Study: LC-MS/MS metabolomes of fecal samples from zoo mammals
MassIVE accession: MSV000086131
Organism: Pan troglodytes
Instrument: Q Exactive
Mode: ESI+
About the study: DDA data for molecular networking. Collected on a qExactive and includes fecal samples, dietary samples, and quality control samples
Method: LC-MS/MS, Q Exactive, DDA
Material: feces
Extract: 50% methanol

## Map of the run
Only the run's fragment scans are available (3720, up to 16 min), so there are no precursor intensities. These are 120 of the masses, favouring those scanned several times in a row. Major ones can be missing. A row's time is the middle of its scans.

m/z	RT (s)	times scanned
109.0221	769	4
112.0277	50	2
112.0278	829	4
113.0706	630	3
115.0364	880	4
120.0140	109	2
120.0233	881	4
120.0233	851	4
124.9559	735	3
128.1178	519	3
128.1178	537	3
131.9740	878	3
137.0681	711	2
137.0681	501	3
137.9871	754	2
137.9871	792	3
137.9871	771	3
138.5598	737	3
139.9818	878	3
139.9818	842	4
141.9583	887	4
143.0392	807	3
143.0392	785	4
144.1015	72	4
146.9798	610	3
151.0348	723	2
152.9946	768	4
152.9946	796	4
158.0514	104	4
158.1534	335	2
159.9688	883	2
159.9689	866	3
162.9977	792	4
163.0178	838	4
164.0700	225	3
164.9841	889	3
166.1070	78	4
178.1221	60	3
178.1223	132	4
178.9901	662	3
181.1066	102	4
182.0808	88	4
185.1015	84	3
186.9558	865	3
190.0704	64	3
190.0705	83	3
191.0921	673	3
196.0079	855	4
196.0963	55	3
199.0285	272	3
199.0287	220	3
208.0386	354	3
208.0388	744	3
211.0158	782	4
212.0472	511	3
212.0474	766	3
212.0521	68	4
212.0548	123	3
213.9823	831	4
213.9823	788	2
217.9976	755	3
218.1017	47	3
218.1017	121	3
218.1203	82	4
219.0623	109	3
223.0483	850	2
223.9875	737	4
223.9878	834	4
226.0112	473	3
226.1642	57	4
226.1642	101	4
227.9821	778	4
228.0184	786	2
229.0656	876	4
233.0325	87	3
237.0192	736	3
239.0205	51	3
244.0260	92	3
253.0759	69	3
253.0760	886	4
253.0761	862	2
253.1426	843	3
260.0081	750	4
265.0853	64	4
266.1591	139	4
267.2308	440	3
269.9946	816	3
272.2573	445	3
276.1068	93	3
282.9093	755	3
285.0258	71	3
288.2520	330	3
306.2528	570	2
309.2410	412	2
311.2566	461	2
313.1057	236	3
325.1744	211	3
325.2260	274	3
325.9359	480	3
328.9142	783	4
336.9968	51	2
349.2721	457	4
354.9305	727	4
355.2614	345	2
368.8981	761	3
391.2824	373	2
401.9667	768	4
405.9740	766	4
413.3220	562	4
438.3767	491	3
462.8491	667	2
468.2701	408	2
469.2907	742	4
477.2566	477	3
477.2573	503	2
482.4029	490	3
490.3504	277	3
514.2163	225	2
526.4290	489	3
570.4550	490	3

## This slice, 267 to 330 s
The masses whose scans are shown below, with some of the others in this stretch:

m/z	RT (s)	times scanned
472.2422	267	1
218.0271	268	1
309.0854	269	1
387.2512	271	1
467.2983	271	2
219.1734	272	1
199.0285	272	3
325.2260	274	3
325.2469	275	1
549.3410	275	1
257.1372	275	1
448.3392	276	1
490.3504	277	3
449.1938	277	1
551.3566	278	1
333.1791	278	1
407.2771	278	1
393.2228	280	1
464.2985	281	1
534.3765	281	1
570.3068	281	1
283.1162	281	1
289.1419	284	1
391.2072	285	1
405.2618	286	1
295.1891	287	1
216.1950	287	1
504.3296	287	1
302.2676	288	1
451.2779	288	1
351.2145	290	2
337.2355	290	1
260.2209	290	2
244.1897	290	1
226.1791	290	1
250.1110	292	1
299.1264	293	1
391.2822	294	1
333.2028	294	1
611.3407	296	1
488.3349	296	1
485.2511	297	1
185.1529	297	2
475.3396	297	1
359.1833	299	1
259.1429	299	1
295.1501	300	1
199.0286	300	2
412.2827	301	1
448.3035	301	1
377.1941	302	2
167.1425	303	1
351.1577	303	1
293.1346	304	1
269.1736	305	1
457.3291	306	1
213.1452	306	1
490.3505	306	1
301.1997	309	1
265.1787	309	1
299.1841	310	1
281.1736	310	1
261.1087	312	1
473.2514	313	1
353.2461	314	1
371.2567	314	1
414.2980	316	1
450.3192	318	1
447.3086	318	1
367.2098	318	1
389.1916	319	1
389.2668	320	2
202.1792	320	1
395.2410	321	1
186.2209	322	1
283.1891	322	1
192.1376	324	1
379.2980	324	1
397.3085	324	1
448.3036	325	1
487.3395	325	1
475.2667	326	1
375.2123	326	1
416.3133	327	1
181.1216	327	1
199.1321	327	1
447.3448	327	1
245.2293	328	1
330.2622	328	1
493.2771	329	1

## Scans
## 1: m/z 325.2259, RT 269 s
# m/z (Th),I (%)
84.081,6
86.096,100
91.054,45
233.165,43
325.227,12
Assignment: Denatonium, C21H29N2O, [M]+, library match (level 2). SMILES CC[N+](CC)(CC(=O)Nc1c(C)cccc1C)Cc1ccccc1.
Fragment ions: 84.081 C5H10N+ | 86.096 C5H12N+ | 91.054 C7H7+ benzyl/tropylium | 233.165 C14H21N2O+ loss of C7H8 | 325.227 C21H29N2O+ (precursor)

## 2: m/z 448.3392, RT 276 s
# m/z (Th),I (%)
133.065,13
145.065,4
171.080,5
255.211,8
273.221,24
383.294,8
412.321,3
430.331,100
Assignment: Composition C27H46NO4+; not identified further.
Fragment ions: 133.065 C9H9O+ | 145.065 C10H9O+ | 171.080 C12H11O+ | 255.211 C19H27+ | 273.221 C19H29O+ | 383.294 C26H39O2+ | 430.331 C27H44NO3+ loss of H2O

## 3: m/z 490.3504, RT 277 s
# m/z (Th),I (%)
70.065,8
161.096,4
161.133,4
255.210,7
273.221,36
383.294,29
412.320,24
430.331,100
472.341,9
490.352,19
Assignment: Composition C29H48NO5+; not identified further.
Fragment ions: 70.065 C4H8N+ | 161.133 C12H17+ | 255.210 C19H27+ | 273.221 C19H29O+ | 383.294 C26H39O2+ | 412.320 C27H42NO2+ loss of C2H6O3 | 430.331 C27H44NO3+ loss of C2H4O2 | 472.341 C29H46NO4+ loss of H2O | 490.352 C29H48NO5+ (precursor)

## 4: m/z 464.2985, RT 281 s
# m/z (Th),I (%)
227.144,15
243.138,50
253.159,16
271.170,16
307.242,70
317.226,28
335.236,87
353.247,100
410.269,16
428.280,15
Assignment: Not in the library, but it fragments like 3-alpha-7-beta-12-keto (CC(CCC(=O)O)C1CCC2C3C(O)CC4CC(O)CCC4(C)C3CC(=O)C12C) offset by +57.0215 = +C2H3NO. Likely C26H41NO6, observed as [M+H]+. The link is tentative.
Fragment ions: 227.144 C16H19O+ | 243.138 C16H19O2+ | 253.159 C18H21O+ | 271.170 C18H23O2+ | 307.242 C23H31+ | 317.226 C24H29+ | 335.236 C24H31O+ | 353.247 C24H33O2+ | 410.269 C26H36NO3+ loss of 3 H2O | 428.280 C26H38NO4+ loss of 2 H2O

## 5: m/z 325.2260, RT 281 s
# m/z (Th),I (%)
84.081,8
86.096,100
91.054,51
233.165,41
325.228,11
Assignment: Composition C21H29N2O+; not identified further.
Fragment ions: 84.081 C5H10N+ | 86.096 C5H12N+ | 91.054 C7H7+ | 233.165 C14H21N2O+ loss of C7H8 | 325.228 C21H29N2O+ (precursor)

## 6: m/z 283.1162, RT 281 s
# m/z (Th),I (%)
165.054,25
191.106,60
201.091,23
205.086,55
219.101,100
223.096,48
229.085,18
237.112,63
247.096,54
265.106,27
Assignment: Ion C14H19O6+, likely [M+H]+ of C14H18O6; structure open.
Fragment ions: 165.054 C9H9O3+ | 191.106 C12H15O2+ loss of C2H4O4 | 201.091 C13H13O2+ | 205.086 C12H13O3+ loss of C2H6O3 | 219.101 C13H15O3+ loss of CH2O2 + H2O | 223.096 C12H15O4+ loss of C2H4O2 | 229.085 C14H13O3+ loss of 3 H2O | 237.112 C13H17O4+ loss of CH2O2 | 247.096 C14H15O4+ loss of 2 H2O | 265.106 C14H17O5+ loss of H2O

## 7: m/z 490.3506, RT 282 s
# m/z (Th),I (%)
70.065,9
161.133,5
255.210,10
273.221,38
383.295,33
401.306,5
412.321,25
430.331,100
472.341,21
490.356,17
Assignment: Composition C29H48NO5+; not identified further.
Fragment ions: 70.065 C4H8N+ | 161.133 C12H17+ | 255.210 C19H27+ | 273.221 C19H29O+ | 383.295 C26H39O2+ | 401.306 C26H41O3+ loss of C3H7NO2 | 412.321 C27H42NO2+ loss of C2H6O3 | 430.331 C27H44NO3+ loss of C2H4O2 | 472.341 C29H46NO4+ loss of H2O | 490.356 C29H48NO5+ (precursor)

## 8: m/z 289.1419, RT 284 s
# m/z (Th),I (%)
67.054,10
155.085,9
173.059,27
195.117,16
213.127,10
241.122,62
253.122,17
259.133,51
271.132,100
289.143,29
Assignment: Composition C17H21O4+; not identified further.
Fragment ions: 67.054 C5H7+ | 155.085 C12H11+ | 173.059 C11H9O2+ | 195.117 C15H15+ loss of C2H6O4 | 213.127 C15H17O+ loss of C2H4O3 | 241.122 C16H17O2+ loss of CH4O2 | 253.122 C17H17O2+ loss of 2 H2O | 259.133 C16H19O3+ loss of CH2O | 271.132 C17H19O3+ loss of H2O | 289.143 C17H21O4+ (precursor)

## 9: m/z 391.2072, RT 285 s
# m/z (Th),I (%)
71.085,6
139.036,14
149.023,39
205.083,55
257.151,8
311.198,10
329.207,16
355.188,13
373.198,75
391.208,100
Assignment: Ion C20H32NaO6+, likely [M+Na]+ of C20H32O6; structure open.
Fragment ions: 71.085 C5H11+ | 139.036 C5H8NaO3+ | 149.023 C8H5O3+ | 205.083 C10H14NaO3+ | 257.151 C15H22NaO2+ | 311.198 C19H28NaO2+ loss of CH4O4 | 329.207 C19H30NaO3+ loss of CH2O3 | 373.198 C20H30NaO5+ loss of H2O | 391.208 C20H32NaO6+ (precursor)

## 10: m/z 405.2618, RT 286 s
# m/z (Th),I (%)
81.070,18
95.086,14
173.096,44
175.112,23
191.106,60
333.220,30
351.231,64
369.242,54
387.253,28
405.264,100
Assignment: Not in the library, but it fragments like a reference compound (CC(CCC(=O)O)C1CCC2C3C(=O)C(O)C4CC(O)CCC4(C)C3CCC12C) offset by -2.0157 = -H2. Formula C24H36O5, [M+H]+. The link is tentative.
Fragment ions: 81.070 C6H9+ | 95.086 C7H11+ | 173.096 C12H13O+ | 175.112 C12H15O+ | 191.106 C12H15O2+ | 333.220 C24H29O+ | 351.231 C24H31O2+ loss of 3 H2O | 369.242 C24H33O3+ loss of 2 H2O | 387.253 C24H35O4+ loss of H2O | 405.264 C24H37O5+ (precursor)

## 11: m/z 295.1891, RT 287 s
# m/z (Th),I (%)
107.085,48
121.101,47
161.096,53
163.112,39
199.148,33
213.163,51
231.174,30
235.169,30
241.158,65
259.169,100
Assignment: Level 3: related to the [M+H]+ ion of Verrucarol, CC1=CC2OC3CC(O)C(C)(C2(CO)CC1)C31CO1, with +C2H4 (+28.0313 Da). Formula C17H26O4, [M+H]+. Treat the relationship as a lead only.
Fragment ions: 107.085 C8H11+ | 121.101 C9H13+ | 161.096 C11H13O+ | 163.112 C11H15O+ | 199.148 C15H19+ | 213.163 C16H21+ | 231.174 C16H23O+ loss of CH2O2 + H2O | 241.158 C17H21O+ loss of 3 H2O | 259.169 C17H23O2+ loss of 2 H2O

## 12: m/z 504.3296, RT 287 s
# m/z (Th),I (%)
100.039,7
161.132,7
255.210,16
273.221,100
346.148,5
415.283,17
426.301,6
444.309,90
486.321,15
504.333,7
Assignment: Composition C29H46NO6+; not identified further. Likely class: Steroids and steroid derivatives.
Fragment ions: 100.039 C4H6NO2+ | 161.132 C12H17+ | 255.210 C19H27+ | 273.221 C19H29O+ | 415.283 C26H39O4+ loss of C3H7NO2 | 426.301 C27H40NO3+ loss of C2H6O3 | 444.309 C27H42NO4+ loss of C2H4O2 | 486.321 C29H44NO5+ loss of H2O | 504.333 C29H46NO6+ (precursor)

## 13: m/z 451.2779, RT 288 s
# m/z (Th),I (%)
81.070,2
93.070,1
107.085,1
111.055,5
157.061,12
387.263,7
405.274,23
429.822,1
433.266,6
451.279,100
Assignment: Best ion formula, uncertain: C24H39N2O6+.
Fragment ions: 81.070 C6H9+ | 93.070 C7H9+ | 107.085 C8H11+ | 111.055 C5H7N2O+ | 157.061 C6H9N2O3+ | 387.263 C23H35N2O3+ loss of CH2O2 + H2O | 405.274 C23H37N2O4+ loss of CH2O2 | 451.279 C24H39N2O6+ (precursor)

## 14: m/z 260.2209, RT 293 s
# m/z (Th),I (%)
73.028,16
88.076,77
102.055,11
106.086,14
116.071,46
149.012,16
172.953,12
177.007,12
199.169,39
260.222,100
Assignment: Ion C14H30NO3+, likely [M+H]+ of C14H29NO3; structure open.
Fragment ions: 73.028 C3H5O2+ | 88.076 C4H10NO+ | 102.055 C4H8NO2+ | 106.086 C4H12NO2+ | 116.071 C5H10NO2+ | 199.169 C12H23O2+ loss of C2H7NO | 260.222 C14H30NO3+ (precursor)
Ranked candidates for C14H29NO3 [M+H]+: N,N-bis(2-hydroxyethyl)decanamide, CCCCCCCCCC(=O)N(CCO)CCO: 41% | not listed: 59%

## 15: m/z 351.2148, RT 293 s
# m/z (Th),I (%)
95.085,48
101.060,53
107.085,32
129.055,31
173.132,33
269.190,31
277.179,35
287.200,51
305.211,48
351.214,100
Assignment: Composition C20H31O5+; not identified further.
Fragment ions: 95.085 C7H11+ | 101.060 C5H9O2+ | 107.085 C8H11+ | 129.055 C6H9O3+ | 173.132 C13H17+ | 269.190 C19H25O+ | 277.179 C17H25O3+ loss of C3H6O2 | 287.200 C19H27O2+ loss of CH2O2 + H2O | 305.211 C19H29O3+ loss of CH2O2 | 351.214 C20H31O5+ (precursor)

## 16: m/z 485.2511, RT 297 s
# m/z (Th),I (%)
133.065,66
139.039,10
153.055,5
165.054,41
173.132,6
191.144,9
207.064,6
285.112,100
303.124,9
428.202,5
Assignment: Candidate ion formulas, none certain: C28H37O7+ 0.89. Under C28H37O7+: assigned ions: 303.124 C17H19O5+, 285.112 C17H17O4+, 191.144 C13H19O+, 173.132 C13H17+, 165.054 C9H9O3+, 153.055 C8H9O3+, 139.039 C7H7O3+, 133.065 C9H9O+. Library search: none.

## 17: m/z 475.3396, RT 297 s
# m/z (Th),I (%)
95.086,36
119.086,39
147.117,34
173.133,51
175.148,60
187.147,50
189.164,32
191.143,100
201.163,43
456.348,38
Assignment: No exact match. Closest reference: ilexgeninA, CC1CCC2(C(=O)O)CCC3(C)C(=CCC4C5(C)CCC(O)C(C)(C(=O)O)C5CCC43C)C2C1(C)O ([M+H]+ 503.3367), shifted by -27.9949 (-CO). Formula C29H46O5, [M+H]+. The scaffold is a hypothesis.
Fragment ions: 95.086 C7H11+ | 119.086 C9H11+ | 147.117 C11H15+ | 173.133 C13H17+ | 175.148 C13H19+ | 187.147 C14H19+ | 189.164 C14H21+ | 191.143 C13H19O+ | 201.163 C15H21+

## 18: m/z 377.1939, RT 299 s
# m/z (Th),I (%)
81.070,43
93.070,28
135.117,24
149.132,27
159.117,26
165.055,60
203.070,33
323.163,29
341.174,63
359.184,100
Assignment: Composition C21H29O6+; not identified further.
Fragment ions: 81.070 C6H9+ | 93.070 C7H9+ | 135.117 C10H15+ | 149.132 C11H17+ | 159.117 C12H15+ | 165.055 C9H9O3+ | 203.070 C12H11O3+ | 323.163 C21H23O3+ loss of 3 H2O | 341.174 C21H25O4+ loss of 2 H2O | 359.184 C21H27O5+ loss of H2O

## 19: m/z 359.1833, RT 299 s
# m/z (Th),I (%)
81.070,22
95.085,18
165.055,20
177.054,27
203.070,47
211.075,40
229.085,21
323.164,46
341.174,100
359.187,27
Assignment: Composition C21H27O5+; not identified further.
Fragment ions: 81.070 C6H9+ | 95.085 C7H11+ | 165.055 C9H9O3+ | 177.054 C10H9O3+ | 203.070 C12H11O3+ | 211.075 C14H11O2+ | 229.085 C14H13O3+ | 323.164 C21H23O3+ loss of 2 H2O | 341.174 C21H25O4+ loss of H2O | 359.187 C21H27O5+ (precursor)

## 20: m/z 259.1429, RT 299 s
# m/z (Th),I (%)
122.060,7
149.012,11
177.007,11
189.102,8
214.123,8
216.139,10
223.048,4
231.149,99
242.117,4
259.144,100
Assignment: Best ion formula, uncertain: C15H19N2O2+.
Fragment ions: 122.060 C7H8NO+ | 189.102 C11H13N2O+ loss of C4H6O | 214.123 C14H16NO+ loss of CH3NO | 216.139 C14H18NO+ loss of HNCO | 231.149 C14H19N2O+ loss of CO | 242.117 C15H16NO2+ loss of NH3 | 259.144 C15H19N2O2+ (precursor)

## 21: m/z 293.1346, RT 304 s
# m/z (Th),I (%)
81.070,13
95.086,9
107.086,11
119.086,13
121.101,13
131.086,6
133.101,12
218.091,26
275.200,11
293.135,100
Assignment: Ion C14H22NaO5+, likely [M+Na]+ of C14H22O5; structure open.
Fragment ions: 81.070 C6H9+ | 95.086 C7H11+ | 107.086 C8H11+ | 119.086 C9H11+ | 121.101 C9H13+ | 131.086 C10H11+ | 133.101 C10H13+ | 218.091 C11H15NaO3+• | 293.135 C14H22NaO5+ (precursor)

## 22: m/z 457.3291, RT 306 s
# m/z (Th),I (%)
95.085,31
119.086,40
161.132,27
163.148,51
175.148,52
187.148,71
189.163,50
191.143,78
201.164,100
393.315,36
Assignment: Level 3: related to the [M+H-H2O]+ ion of Asiatic Acid, CC1CCC2(C(=O)O)CCC3(C)C(=CCC4C5(C)CC(O)C(O)C(C)(CO)C5CCC43C)C2C1C, with -CH2 (-14.0157 Da). That gives C29H45O4+. The formula is firmer than the structure.
Fragment ions: 95.085 C7H11+ | 119.086 C9H11+ | 161.132 C12H17+ | 163.148 C12H19+ | 175.148 C13H19+ | 187.148 C14H19+ | 189.163 C14H21+ | 191.143 C13H19O+ | 201.164 C15H21+ | 393.315 C28H41O+ loss of CH2O2 + H2O

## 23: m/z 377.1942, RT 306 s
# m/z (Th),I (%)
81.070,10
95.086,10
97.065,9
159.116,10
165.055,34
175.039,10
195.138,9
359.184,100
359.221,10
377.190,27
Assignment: Composition C21H29O6+; not identified further.
Fragment ions: 81.070 C6H9+ | 95.086 C7H11+ | 97.065 C6H9O+ | 159.116 C12H15+ | 165.055 C9H9O3+ | 175.039 C10H7O3+ | 195.138 C12H19O2+ | 359.184 C21H27O5+ loss of H2O

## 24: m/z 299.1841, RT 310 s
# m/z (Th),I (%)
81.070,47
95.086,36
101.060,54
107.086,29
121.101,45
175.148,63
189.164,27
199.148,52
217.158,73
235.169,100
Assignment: Composition C16H27O5+; not identified further.
Fragment ions: 81.070 C6H9+ | 95.086 C7H11+ | 101.060 C5H9O2+ | 107.086 C8H11+ | 121.101 C9H13+ | 175.148 C13H19+ | 189.164 C14H21+ | 199.148 C15H19+ | 217.158 C15H21O+ | 235.169 C15H23O2+ loss of CH2O2 + H2O

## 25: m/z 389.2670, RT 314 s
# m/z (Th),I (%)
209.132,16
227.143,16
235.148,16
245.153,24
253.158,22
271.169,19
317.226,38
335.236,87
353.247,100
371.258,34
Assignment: Composition C24H37O4+; not identified further.
Fragment ions: 209.132 C16H17+ | 227.143 C16H19O+ | 245.153 C16H21O2+ | 271.169 C18H23O2+ | 317.226 C24H29+ | 335.236 C24H31O+ loss of 3 H2O | 353.247 C24H33O2+ loss of 2 H2O | 371.258 C24H35O3+ loss of H2O

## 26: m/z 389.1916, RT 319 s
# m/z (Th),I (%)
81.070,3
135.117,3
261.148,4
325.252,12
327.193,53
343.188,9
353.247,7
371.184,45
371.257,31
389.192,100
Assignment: Ion C20H30NaO6+, likely [M+Na]+ of C20H30O6; structure open.
Fragment ions: 81.070 C6H9+ | 135.117 C10H15+ | 261.148 C16H21O3+ | 327.193 C19H28NaO3+ loss of CH2O3 | 343.188 C19H28NaO4+ loss of CH2O2 | 371.184 C20H28NaO5+ loss of H2O | 389.192 C20H30NaO6+ (precursor)

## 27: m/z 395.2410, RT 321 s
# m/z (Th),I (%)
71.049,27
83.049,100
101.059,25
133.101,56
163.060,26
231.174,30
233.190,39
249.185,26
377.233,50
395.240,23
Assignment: Composition C22H35O6+; not identified further.
Fragment ions: 71.049 C4H7O+ | 83.049 C5H7O+ | 101.059 C5H9O2+ | 133.101 C10H13+ | 163.060 C6H11O5+ | 231.174 C16H23O+ | 233.190 C16H25O+ | 249.185 C16H25O2+ | 377.233 C22H33O5+ loss of H2O | 395.240 C22H35O6+ (precursor)

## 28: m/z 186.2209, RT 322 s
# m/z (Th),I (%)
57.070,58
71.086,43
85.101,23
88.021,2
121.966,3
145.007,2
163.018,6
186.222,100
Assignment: Composition C12H28N+; not identified further. Likely class: Organonitrogen compounds.
Fragment ions: 57.070 C4H9+ | 71.086 C5H11+ | 85.101 C6H13+ | 186.222 C12H28N+ (precursor)

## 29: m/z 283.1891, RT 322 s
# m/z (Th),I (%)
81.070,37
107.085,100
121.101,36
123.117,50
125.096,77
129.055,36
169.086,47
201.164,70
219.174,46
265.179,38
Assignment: Ion C16H27O4+, likely [M+H]+ of C16H26O4; structure open.
Fragment ions: 81.070 C6H9+ | 107.085 C8H11+ | 121.101 C9H13+ | 123.117 C9H15+ | 125.096 C8H13O+ | 129.055 C6H9O3+ | 169.086 C9H13O3+ | 201.164 C15H21+ | 219.174 C15H23O+ loss of CH2O2 + H2O | 265.179 C16H25O3+ loss of H2O

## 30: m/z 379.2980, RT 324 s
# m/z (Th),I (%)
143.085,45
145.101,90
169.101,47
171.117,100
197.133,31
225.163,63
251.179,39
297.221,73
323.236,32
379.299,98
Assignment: Composition C27H39O+; not identified further.
Fragment ions: 143.085 C11H11+ | 145.101 C11H13+ | 169.101 C13H13+ | 171.117 C13H15+ | 197.133 C15H17+ | 225.163 C17H21+ | 251.179 C19H23+ | 297.221 C21H29O+ loss of C6H10 | 323.236 C23H31O+ loss of C4H8 | 379.299 C27H39O+ (precursor)

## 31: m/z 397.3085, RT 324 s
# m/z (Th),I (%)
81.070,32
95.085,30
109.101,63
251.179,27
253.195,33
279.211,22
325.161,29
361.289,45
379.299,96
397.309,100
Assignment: Composition C27H41O2+; not identified further.
Fragment ions: 81.070 C6H9+ | 95.085 C7H11+ | 109.101 C8H13+ | 251.179 C19H23+ | 253.195 C19H25+ | 279.211 C21H27+ | 361.289 C27H37+ loss of 2 H2O | 379.299 C27H39O+ loss of H2O | 397.309 C27H41O2+ (precursor)

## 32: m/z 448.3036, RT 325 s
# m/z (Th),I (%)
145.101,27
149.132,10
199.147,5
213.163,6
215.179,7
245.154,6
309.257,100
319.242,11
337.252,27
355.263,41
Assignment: Composition C26H42NO5+; not identified further.
Fragment ions: 145.101 C11H13+ | 149.132 C11H17+ | 199.147 C15H19+ | 213.163 C16H21+ | 215.179 C16H23+ | 245.154 C16H21O2+ | 309.257 C23H33+ | 319.242 C24H31+ | 337.252 C24H33O+ | 355.263 C24H35O2+ loss of C2H7NO3

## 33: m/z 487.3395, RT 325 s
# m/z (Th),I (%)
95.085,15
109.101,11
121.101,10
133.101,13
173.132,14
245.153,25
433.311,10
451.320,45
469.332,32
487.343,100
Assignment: Composition C30H47O5+; not identified further.
Fragment ions: 95.085 C7H11+ | 109.101 C8H13+ | 121.101 C9H13+ | 133.101 C10H13+ | 173.132 C13H17+ | 245.153 C16H21O2+ | 433.311 C30H41O2+ loss of 3 H2O | 451.320 C30H43O3+ loss of 2 H2O | 469.332 C30H45O4+ loss of H2O | 487.343 C30H47O5+ (precursor)

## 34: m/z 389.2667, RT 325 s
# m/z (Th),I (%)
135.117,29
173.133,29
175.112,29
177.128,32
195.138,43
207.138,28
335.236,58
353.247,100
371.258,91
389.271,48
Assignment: Composition C24H37O4+; not identified further.
Fragment ions: 135.117 C10H15+ | 173.133 C13H17+ | 175.112 C12H15O+ | 177.128 C12H17O+ | 195.138 C12H19O2+ | 207.138 C13H19O2+ | 335.236 C24H31O+ loss of 3 H2O | 353.247 C24H33O2+ loss of 2 H2O | 371.258 C24H35O3+ loss of H2O | 389.271 C24H37O4+ (precursor)

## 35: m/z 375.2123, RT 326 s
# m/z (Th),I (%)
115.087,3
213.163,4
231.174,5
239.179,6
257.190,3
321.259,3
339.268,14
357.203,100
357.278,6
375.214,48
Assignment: Ion C20H32NaO5+, likely [M+Na]+ of C20H32O5; structure open.
Fragment ions: 213.163 C16H21+ | 231.174 C16H23O+ | 239.179 C18H23+ | 357.203 C20H30NaO4+ loss of H2O | 375.214 C20H32NaO5+ (precursor)
Ranked candidates for C20H32O5 [M+Na]+: PGI2, CCCCCC(O)C=CC1C(O)CC2OC(=CCCCC(=O)O)CC21: 48% | Prostaglandin E2, CCCCCC(O)C=CC1C(O)CC(=O)C1CC=CCCCC(=O)O: 22% | CC1(C=O)C(O)CCC2(C)C3CCC(C(O)(CO)CO)CC3=CCC12: 5% | Prostaglandin H2, CCCCCC(O)C=CC1C2CC(OO2)C1CC=CCCCC(=O)O: 4% | not listed: 21%

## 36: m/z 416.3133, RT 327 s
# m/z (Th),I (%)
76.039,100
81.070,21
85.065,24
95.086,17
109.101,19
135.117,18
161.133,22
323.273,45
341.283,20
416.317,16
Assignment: Composition C26H42NO3+; not identified further.
Fragment ions: 76.039 C2H6NO2+ | 81.070 C6H9+ | 85.065 C5H9O+ | 95.086 C7H11+ | 109.101 C8H13+ | 135.117 C10H15+ | 161.133 C12H17+ | 323.273 C24H35+ loss of C2H7NO3 | 341.283 C24H37O+ loss of C2H5NO2 | 416.317 C26H42NO3+ (precursor)

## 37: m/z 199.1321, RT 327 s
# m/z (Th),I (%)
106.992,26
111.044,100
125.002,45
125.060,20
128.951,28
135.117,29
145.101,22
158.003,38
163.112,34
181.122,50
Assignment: Ion C11H19O3+, likely [M+H]+ of C11H18O3; structure open.
Fragment ions: 111.044 C6H7O2+ loss of C5H12O | 125.060 C7H9O2+ loss of C4H10O | 135.117 C10H15+ loss of CH2O2 + H2O | 145.101 C11H13+ loss of 3 H2O | 163.112 C11H15O+ loss of 2 H2O | 181.122 C11H17O2+ loss of H2O

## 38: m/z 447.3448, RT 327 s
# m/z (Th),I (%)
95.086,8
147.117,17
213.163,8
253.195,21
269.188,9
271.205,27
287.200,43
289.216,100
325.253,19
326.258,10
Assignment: Composition C28H47O4+; not identified further.
Fragment ions: 95.086 C7H11+ | 147.117 C11H15+ | 213.163 C16H21+ | 271.205 C19H27O+ | 287.200 C19H27O2+ | 289.216 C19H29O2+

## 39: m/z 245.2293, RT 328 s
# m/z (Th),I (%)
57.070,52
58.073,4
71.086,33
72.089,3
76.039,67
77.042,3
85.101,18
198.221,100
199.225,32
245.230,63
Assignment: [M+H]+ of C14H29NO2; probably 2-(dodecylamino)acetic acid, CCCCCCCCCCCCNCC(=O)O or a near isomer. What was isolated is the M+1 isotope of that ion.

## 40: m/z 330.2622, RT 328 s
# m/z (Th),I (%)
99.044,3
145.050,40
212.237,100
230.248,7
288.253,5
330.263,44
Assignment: Ion C18H36NO4+, likely [M+H]+ of C18H35NO4; structure open.
Fragment ions: 145.050 C6H9O4+ | 212.237 C14H30N+ | 230.248 C14H32NO+ | 288.253 C16H34NO3+ loss of C2H2O | 330.263 C18H36NO4+ (precursor)

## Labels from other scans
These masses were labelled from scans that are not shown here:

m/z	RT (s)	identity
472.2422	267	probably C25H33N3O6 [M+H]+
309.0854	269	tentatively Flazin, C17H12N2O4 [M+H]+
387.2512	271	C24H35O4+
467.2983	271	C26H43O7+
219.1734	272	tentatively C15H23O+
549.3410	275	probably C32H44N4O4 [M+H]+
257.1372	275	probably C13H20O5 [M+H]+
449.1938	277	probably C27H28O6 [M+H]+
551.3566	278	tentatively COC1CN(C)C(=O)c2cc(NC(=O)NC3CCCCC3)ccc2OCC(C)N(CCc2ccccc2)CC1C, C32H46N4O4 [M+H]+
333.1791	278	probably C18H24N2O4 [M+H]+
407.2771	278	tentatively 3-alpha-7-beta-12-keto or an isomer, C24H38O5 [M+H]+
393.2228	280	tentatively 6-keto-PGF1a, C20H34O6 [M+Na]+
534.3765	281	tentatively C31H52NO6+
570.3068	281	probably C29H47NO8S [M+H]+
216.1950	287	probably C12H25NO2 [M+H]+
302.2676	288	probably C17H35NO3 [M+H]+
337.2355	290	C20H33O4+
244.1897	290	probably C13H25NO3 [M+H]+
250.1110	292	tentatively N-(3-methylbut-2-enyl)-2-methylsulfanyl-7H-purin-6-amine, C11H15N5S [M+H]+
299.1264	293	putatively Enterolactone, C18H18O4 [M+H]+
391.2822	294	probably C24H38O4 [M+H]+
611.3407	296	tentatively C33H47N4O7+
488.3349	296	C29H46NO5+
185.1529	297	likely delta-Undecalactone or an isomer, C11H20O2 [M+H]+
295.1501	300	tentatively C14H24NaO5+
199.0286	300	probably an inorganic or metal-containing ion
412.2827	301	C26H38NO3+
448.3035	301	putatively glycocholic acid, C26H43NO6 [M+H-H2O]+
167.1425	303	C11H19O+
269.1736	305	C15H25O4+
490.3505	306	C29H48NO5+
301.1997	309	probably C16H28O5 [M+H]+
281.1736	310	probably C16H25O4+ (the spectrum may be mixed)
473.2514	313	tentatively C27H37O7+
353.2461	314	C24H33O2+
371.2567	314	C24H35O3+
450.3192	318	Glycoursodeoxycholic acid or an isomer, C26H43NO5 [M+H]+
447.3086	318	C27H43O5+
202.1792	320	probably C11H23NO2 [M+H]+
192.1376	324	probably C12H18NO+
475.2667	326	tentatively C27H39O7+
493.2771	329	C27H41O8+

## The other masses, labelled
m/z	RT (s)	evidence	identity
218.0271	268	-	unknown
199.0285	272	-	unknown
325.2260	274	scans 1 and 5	putatively Denatonium, C21H29N2O [M]+, usually a lab contaminant
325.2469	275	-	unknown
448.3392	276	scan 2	C27H46NO4+
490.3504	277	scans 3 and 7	C29H48NO5+
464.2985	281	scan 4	probably C26H41NO6 [M+H]+
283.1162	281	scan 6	probably C14H18O6 [M+H]+
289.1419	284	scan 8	C17H21O4+
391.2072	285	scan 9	probably C20H32O6 [M+Na]+
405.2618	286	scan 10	probably C24H36O5 [M+H]+
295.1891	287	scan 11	probably C17H26O4 [M+H]+
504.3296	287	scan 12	C29H46NO6+
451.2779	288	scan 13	tentatively C24H39N2O6+
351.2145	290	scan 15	C20H31O5+
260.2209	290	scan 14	probably C14H29NO3 [M+H]+
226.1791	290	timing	probably [M+H-H2O]+ of the molecule that gives 244.1897 (C13H25NO3)
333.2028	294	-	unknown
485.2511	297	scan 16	unknown
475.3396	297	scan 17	probably C29H46O5 [M+H]+
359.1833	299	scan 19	C21H27O5+
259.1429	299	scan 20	tentatively C15H19N2O2+
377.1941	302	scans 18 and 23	C21H29O6+
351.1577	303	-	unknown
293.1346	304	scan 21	probably C14H22O5 [M+Na]+
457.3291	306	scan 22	C29H45O4+
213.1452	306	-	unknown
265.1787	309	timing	probably [M+H-2H2O]+ of the molecule that gives 301.1997 (C16H28O5)
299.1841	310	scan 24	C16H27O5+
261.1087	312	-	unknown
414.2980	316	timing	probably [M+H-2H2O]+ of the molecule that gives 450.3192 (Glycoursodeoxycholic acid or an isomer)
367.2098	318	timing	probably [M+H]+ of the molecule that gives 389.1916 (C20H30O6)
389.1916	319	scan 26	probably C20H30O6 [M+Na]+
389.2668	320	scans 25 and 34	C24H37O4+
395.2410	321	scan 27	C22H35O6+
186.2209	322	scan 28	C12H28N+
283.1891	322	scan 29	probably C16H26O4 [M+H]+
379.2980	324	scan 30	C27H39O+
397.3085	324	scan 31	C27H41O2+
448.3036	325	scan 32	C26H42NO5+
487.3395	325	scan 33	C30H47O5+
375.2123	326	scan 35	probably C20H32O5 [M+Na]+
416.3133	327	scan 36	C26H42NO3+
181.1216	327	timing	probably [M+H-H2O]+ of the molecule that gives 199.1321 (C11H18O3)
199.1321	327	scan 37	probably C11H18O3 [M+H]+
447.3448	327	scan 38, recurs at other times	C28H47O4+ (perhaps background, or a peak's tail)
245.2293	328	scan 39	perhaps an isotope peak of C14H30NO2+
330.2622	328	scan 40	probably C18H35NO4 [M+H]+

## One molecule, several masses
- At 290 s, 2 masses probably come from one molecule, C13H25NO3: 244.1897 [M+H]+ and 226.1791 [M+H-H2O]+.
- At 309 s, 2 masses probably come from one molecule, C16H28O5: 301.1997 [M+H]+ and 265.1787 [M+H-2H2O]+.
- At 318 s, 2 masses probably come from one molecule, Glycoursodeoxycholic acid or an isomer (C26H43NO5): 450.3192 [M+H]+ and 414.2980 [M+H-2H2O]+.
- At 319 s, 2 masses probably come from one molecule, C20H30O6: 389.1916 [M+Na]+ and 367.2098 [M+H]+.
- At 327 s, 2 masses probably come from one molecule, C11H18O3: 199.1321 [M+H]+ and 181.1216 [M+H-H2O]+.